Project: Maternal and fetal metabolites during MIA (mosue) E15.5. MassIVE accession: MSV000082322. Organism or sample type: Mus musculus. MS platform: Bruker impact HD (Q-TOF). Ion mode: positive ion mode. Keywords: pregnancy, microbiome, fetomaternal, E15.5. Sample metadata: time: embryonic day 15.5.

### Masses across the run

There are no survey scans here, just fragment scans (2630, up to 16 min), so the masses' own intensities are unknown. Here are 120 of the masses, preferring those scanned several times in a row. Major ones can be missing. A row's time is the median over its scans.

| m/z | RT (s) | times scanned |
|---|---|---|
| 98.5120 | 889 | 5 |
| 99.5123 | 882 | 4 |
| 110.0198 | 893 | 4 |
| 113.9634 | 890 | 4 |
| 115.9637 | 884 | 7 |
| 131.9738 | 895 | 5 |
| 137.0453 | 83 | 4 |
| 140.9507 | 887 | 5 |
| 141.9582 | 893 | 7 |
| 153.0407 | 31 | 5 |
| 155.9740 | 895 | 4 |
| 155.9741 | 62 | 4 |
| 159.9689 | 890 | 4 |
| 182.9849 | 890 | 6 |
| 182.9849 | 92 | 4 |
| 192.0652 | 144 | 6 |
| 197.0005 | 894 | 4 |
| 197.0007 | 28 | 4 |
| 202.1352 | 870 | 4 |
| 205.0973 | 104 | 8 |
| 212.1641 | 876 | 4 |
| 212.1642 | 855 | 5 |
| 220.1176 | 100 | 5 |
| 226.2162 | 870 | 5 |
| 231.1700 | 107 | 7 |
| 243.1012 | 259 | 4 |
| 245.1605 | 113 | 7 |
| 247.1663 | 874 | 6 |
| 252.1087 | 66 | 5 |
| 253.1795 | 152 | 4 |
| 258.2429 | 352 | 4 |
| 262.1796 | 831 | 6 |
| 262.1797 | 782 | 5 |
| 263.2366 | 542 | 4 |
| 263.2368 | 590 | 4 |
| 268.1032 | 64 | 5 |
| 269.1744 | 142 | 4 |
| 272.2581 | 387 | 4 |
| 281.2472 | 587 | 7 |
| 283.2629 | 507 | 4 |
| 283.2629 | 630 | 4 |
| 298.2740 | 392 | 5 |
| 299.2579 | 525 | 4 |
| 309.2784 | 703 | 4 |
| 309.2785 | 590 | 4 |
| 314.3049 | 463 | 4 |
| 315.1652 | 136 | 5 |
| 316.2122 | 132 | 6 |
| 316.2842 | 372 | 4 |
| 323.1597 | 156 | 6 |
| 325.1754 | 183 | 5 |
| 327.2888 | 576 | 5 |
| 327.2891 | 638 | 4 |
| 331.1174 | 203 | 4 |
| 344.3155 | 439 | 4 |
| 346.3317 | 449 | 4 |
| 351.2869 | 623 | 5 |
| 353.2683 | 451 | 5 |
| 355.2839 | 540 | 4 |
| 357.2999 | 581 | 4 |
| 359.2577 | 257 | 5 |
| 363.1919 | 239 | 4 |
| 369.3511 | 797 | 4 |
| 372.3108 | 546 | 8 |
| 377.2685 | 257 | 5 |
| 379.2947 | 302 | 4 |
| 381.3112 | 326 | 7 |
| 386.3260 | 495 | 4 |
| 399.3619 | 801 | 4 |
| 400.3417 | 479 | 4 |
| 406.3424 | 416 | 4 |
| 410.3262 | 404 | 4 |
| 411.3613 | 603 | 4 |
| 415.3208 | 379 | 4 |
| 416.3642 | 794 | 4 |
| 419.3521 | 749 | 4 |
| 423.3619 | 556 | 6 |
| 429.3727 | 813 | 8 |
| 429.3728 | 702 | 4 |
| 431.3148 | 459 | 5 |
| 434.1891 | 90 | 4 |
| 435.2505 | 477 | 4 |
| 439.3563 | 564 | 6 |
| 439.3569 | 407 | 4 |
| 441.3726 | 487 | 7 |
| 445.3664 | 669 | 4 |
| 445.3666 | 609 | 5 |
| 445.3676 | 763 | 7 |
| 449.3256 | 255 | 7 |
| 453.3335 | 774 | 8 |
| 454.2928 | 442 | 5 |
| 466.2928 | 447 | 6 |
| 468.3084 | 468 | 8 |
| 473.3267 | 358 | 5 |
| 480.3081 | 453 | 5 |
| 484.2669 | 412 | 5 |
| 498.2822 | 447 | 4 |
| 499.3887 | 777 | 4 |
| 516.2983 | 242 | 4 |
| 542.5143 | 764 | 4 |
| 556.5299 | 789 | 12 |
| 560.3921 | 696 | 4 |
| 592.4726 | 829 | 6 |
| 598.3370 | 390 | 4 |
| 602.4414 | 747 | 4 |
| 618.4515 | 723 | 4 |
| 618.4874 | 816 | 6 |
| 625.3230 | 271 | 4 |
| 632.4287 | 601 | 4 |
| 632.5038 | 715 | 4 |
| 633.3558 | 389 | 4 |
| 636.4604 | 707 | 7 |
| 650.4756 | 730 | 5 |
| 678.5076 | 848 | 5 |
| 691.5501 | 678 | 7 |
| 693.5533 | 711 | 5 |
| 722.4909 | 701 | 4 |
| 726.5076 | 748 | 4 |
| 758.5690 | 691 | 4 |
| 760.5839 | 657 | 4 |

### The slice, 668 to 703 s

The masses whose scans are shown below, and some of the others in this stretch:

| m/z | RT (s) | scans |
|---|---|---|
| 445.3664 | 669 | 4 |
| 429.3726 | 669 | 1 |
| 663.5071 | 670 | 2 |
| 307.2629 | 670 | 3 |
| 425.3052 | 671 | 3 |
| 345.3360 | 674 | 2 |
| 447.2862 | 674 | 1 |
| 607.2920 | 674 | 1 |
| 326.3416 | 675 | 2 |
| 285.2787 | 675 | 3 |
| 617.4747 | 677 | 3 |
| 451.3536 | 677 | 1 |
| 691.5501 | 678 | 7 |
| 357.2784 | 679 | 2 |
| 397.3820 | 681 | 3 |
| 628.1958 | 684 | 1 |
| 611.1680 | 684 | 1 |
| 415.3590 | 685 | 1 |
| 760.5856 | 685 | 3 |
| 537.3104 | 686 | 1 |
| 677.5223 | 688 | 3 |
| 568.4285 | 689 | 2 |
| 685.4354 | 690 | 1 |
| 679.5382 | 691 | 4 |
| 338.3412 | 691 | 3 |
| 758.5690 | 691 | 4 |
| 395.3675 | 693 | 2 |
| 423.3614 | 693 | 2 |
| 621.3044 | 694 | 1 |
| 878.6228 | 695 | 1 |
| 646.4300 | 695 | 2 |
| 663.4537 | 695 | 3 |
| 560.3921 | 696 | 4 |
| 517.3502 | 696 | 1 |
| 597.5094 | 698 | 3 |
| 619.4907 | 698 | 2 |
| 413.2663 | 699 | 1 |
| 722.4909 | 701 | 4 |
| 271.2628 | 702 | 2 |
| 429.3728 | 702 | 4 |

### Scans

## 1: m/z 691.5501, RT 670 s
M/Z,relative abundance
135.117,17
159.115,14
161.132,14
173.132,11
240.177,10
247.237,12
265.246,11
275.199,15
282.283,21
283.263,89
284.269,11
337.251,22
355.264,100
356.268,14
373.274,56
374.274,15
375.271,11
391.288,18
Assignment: Ion formula C42H75O7+; adduct and structure open.

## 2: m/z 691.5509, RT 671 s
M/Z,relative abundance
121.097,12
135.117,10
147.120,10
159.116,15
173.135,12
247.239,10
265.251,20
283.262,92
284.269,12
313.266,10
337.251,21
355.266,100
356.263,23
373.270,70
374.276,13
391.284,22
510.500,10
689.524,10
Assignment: Tentative composition C42H75O7+. This scan alone may not settle the call.

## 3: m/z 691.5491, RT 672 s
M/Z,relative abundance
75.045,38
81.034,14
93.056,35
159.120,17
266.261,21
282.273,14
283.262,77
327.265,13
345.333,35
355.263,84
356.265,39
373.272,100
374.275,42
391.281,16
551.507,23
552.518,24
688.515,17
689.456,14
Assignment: Tentative composition C42H75O7+. This scan alone may not settle the call.

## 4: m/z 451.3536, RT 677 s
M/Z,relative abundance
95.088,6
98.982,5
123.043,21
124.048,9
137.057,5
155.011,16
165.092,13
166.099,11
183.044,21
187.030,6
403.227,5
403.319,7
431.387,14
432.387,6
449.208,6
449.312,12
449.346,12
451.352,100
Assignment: Ion formula C29H48NaO2+; adduct and structure open. Another ion of the same compound would help confirm this.

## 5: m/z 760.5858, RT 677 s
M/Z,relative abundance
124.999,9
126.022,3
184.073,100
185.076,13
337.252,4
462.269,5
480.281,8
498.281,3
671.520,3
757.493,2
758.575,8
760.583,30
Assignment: [M+H]+ of PC 34:1, C42H82NO8P (rule-based lipid annotation). Sum composition; the individual chains are not resolved.
Peak assignments:
760.583 = C42H83NO8P+ (precursor)
184.073 = C5H15NO4P+
124.999 = C2H6O4P+

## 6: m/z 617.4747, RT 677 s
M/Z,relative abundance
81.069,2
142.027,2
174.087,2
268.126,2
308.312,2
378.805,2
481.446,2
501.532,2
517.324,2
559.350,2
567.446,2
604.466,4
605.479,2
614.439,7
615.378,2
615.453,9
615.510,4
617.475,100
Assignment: Low-mass fragments fit 174.087 C6H12N3O3+, 81.069 C6H9+.

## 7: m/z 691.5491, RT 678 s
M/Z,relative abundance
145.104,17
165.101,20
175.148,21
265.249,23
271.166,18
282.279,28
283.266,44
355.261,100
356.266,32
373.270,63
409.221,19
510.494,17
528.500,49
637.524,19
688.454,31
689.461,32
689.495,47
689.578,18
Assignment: Tentative composition C42H75O7+. This scan alone may not settle the call. Some main peaks are unassigned, so the spectrum may be mixed.

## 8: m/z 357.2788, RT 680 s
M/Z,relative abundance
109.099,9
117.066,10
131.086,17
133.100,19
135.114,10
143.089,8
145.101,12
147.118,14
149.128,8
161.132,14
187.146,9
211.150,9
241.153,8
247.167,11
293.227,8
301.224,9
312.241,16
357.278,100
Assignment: Tentative composition C24H37O2+.

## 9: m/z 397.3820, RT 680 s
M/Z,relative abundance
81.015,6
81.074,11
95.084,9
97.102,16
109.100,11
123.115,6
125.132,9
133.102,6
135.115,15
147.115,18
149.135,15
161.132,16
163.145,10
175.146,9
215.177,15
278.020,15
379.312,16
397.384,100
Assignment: Tentative composition C29H49+.

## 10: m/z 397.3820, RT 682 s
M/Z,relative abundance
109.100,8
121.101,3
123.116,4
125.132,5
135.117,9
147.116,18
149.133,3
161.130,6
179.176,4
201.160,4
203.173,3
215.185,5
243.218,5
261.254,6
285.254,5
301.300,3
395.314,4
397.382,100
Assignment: Tentative composition C29H49+.

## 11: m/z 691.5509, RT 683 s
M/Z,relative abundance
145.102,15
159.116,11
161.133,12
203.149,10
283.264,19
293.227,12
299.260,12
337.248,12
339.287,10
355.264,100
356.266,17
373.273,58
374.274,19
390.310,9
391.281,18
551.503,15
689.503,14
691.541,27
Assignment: Low-mass fragments fit 161.133 C12H17+.

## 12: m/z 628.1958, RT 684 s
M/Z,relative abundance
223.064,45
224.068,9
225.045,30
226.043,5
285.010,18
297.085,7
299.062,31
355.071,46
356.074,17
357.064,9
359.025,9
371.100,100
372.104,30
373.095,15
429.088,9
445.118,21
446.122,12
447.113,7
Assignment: Reads as siloxane background ion. (p = 0.95)

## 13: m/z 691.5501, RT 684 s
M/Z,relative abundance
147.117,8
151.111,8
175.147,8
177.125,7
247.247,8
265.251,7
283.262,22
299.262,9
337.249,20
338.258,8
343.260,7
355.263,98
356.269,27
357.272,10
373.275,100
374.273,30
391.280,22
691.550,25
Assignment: Low-mass fragments fit 147.117 C11H15+.

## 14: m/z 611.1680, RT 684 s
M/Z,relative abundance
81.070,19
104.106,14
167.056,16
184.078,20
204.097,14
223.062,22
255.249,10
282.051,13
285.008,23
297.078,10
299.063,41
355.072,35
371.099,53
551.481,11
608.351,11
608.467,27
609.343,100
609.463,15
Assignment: Low-mass fragments fit 167.056 C6H7N4O2+, 104.106 C5H14NO+, 81.070 C6H9+.

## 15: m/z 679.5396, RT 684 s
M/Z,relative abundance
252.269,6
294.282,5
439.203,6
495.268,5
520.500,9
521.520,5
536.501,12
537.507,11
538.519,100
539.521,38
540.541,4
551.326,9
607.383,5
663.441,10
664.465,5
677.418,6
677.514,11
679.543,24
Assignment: Probably PE-Cer 34:0;O3, C36H75N2O7P, as [M+H]+. This scan alone may not settle the call. (p = 0.79).
Peak assignments:
679.543 = C36H76N2O7P+ (precursor)
538.519 = C34H68NO3+

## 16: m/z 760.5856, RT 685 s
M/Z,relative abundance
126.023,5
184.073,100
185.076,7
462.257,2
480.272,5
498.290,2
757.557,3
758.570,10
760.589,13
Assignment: [M+H]+ of PC 34:1, C42H82NO8P (rule-based lipid annotation). Sum composition; the individual chains are not resolved.
Peak assignments:
760.589 = C42H83NO8P+ (precursor)
480.272 = C22H43NO8P+
184.073 = C5H15NO4P+

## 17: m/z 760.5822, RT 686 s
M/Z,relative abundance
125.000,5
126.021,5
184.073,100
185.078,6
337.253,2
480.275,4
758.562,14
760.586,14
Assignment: Level 3: PC 34:1 | C42H82NO8P | [M+H]+. Sum composition; the individual chains are not resolved.
Peak assignments:
760.586 = C42H83NO8P+ (precursor)
184.073 = C5H15NO4P+
125.000 = C2H6O4P+

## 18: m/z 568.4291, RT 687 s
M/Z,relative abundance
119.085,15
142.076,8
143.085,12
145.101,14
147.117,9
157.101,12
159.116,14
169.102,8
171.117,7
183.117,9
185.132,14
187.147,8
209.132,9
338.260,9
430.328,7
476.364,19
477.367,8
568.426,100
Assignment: Low-mass fragments fit 171.117 C13H15+, 159.116 C12H15+, 157.101 C12H13+, 145.101 C11H13+, 143.085 C11H11+, 119.085 C9H11+.

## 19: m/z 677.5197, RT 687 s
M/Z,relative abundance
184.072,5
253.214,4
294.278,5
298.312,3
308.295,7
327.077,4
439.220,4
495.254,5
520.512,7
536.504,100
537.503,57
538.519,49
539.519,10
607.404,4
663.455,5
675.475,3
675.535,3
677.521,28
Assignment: A weak lead: PE-Cer 34:1;O3, C36H73N2O7P, [M+H]+. (p = 0.59).
Peak assignments:
677.521 = C36H74N2O7P+ (precursor)
538.519 = C34H68NO3+
536.504 = C34H66NO3+
308.295 = C20H38NO+
294.278 = C19H36NO+

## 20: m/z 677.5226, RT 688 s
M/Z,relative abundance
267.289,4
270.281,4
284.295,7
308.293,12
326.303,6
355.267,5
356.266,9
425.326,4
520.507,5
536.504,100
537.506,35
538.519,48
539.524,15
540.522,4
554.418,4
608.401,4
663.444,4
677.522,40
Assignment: A weak lead: PE-Cer 34:1;O3, C36H73N2O7P, [M+H]+. (p = 0.59).
Peak assignments:
677.522 = C36H74N2O7P+ (precursor)
538.519 = C34H68NO3+
536.504 = C34H66NO3+
520.507 = C34H66NO2+
308.293 = C20H38NO+
284.295 = C18H38NO+

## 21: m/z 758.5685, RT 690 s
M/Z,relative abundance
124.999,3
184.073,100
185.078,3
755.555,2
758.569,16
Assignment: Level 3: PC 34:2 | C42H80NO8P | [M+H]+. Only the total of carbons and double bonds is known.
Peak assignments:
758.569 = C42H81NO8P+ (precursor)
184.073 = C5H15NO4P+

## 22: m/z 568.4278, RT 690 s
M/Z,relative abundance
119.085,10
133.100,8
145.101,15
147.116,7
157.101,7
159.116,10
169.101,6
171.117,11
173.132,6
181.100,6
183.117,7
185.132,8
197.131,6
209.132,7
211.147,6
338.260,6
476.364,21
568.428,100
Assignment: Low-mass fragments fit 173.132 C13H17+, 171.117 C13H15+, 169.101 C13H13+, 159.116 C12H15+, 157.101 C12H13+, 147.116 C11H15+, 145.101 C11H13+.

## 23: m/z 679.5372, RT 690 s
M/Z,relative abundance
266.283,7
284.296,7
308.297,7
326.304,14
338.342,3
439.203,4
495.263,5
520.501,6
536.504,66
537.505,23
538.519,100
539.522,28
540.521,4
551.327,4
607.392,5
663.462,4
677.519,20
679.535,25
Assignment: Lipid PE-Cer 34:0;O3 (C36H75N2O7P, [M+H]+); chains and positions are not fixed. (p = 0.94).
Peak assignments:
679.535 = C36H76N2O7P+ (precursor)
538.519 = C34H68NO3+
536.504 = C34H66NO3+
326.304 = C20H40NO2+
266.283 = C18H36N+

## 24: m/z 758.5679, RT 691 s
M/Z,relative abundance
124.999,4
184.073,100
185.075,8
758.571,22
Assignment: Fragments are those of a phosphatidylcholine. Mass fits PC 34:2, C42H80NO8P, as [M+H]+.
Peak assignments:
758.571 = C42H81NO8P+ (precursor)
184.073 = C5H15NO4P+

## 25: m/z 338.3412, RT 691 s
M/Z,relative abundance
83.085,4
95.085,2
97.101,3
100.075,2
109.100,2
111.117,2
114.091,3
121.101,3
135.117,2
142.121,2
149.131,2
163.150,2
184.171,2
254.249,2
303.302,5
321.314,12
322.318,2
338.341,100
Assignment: Likely formula C22H43NO ([M+H]+, ion C22H44NO+). (p = 0.98). Likely class: Fatty Acyls.
Peak assignments:
338.341 = C22H44NO+ (precursor)
321.314 = C22H41O+
135.117 = C10H15+
121.101 = C9H13+
114.091 = C6H12NO+
111.117 = C8H15+
109.100 = C8H13+
100.075 = C5H10NO+
97.101 = C7H13+
95.085 = C7H11+
83.085 = C6H11+

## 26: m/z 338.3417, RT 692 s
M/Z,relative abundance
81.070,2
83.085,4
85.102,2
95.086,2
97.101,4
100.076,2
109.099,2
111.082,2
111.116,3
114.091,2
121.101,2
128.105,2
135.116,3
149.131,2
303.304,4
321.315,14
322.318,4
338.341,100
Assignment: Likely formula C22H43NO ([M+H]+, ion C22H44NO+). (p = 0.98). Likely class: Fatty Acyls.
Peak assignments:
338.341 = C22H44NO+ (precursor)
321.315 = C22H41O+
303.304 = C22H39+
135.116 = C10H15+
121.101 = C9H13+
114.091 = C6H12NO+
111.116 = C8H15+
100.076 = C5H10NO+
97.101 = C7H13+
95.086 = C7H11+
83.085 = C6H11+
81.070 = C6H9+

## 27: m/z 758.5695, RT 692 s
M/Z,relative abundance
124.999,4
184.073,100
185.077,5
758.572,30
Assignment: Fragments are those of a phosphatidylcholine. Mass fits PC 34:2, C42H80NO8P, as [M+H]+. Only the total of carbons and double bonds is known.
Peak assignments:
758.572 = C42H81NO8P+ (precursor)
184.073 = C5H15NO4P+

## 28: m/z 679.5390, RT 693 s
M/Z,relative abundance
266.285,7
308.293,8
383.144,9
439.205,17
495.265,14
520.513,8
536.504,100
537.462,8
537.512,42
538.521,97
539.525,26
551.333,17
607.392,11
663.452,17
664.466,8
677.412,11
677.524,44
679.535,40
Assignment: Probably PE-Cer 34:0;O3, C36H75N2O7P, as [M+H]+. (p = 0.87).
Peak assignments:
679.535 = C36H76N2O7P+ (precursor)
537.462 = C30H66O5P+
536.504 = C34H66NO3+
266.285 = C18H36N+

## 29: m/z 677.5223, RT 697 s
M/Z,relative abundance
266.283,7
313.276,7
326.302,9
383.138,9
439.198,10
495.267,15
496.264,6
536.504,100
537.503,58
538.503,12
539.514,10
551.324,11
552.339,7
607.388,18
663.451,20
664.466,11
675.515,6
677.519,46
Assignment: A weak lead: PE-Cer 34:1;O3, C36H73N2O7P, [M+H]+. (p = 0.58).
Peak assignments:
677.519 = C36H74N2O7P+ (precursor)
539.514 = C33H67N2O3+
536.504 = C34H66NO3+

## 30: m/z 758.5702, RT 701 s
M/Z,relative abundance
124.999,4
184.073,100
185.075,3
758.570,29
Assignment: A weak lead: PC 34:2, C42H80NO8P, [M+H]+. (p = 0.54).
Peak assignments:
758.570 = C42H81NO8P+ (precursor)
184.073 = C5H15NO4P+
124.999 = C2H6O4P+

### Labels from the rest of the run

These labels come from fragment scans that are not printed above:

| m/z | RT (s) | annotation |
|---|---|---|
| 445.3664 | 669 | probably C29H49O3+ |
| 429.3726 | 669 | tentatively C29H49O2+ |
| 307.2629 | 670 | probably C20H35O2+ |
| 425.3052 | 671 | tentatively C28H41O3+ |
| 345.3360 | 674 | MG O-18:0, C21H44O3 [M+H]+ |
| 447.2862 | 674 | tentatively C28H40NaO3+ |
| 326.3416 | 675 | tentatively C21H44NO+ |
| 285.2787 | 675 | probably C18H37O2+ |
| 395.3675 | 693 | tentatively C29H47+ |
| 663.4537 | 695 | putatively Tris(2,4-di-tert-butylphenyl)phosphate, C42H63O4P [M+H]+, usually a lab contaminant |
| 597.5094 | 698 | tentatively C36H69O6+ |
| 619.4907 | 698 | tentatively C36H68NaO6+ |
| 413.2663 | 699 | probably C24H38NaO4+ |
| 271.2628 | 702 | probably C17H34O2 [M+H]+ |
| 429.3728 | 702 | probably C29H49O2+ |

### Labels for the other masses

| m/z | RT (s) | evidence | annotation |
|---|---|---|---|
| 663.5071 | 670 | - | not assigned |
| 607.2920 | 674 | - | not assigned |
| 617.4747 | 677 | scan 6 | not assigned |
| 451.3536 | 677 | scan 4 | probably C29H48NaO2+ |
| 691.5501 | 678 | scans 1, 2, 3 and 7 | probably C42H75O7+ |
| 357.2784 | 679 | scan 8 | tentatively C24H37O2+ |
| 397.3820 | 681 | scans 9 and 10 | tentatively C29H49+ |
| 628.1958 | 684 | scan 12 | probably a siloxane background ion |
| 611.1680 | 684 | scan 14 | not assigned |
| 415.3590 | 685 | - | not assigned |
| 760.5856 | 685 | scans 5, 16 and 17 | PC 34:1, C42H82NO8P [M+H]+ |
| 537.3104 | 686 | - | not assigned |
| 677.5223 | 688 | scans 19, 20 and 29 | tentatively PE-Cer 34:1;O3, C36H73N2O7P [M+H]+ |
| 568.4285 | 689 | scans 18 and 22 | not assigned |
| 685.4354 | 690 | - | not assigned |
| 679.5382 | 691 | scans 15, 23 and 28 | likely PE-Cer 34:0;O3, C36H75N2O7P [M+H]+ |
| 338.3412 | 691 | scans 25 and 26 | probably C22H43NO [M+H]+ |
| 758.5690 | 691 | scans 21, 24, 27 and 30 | PC 34:2, C42H80NO8P [M+H]+ |
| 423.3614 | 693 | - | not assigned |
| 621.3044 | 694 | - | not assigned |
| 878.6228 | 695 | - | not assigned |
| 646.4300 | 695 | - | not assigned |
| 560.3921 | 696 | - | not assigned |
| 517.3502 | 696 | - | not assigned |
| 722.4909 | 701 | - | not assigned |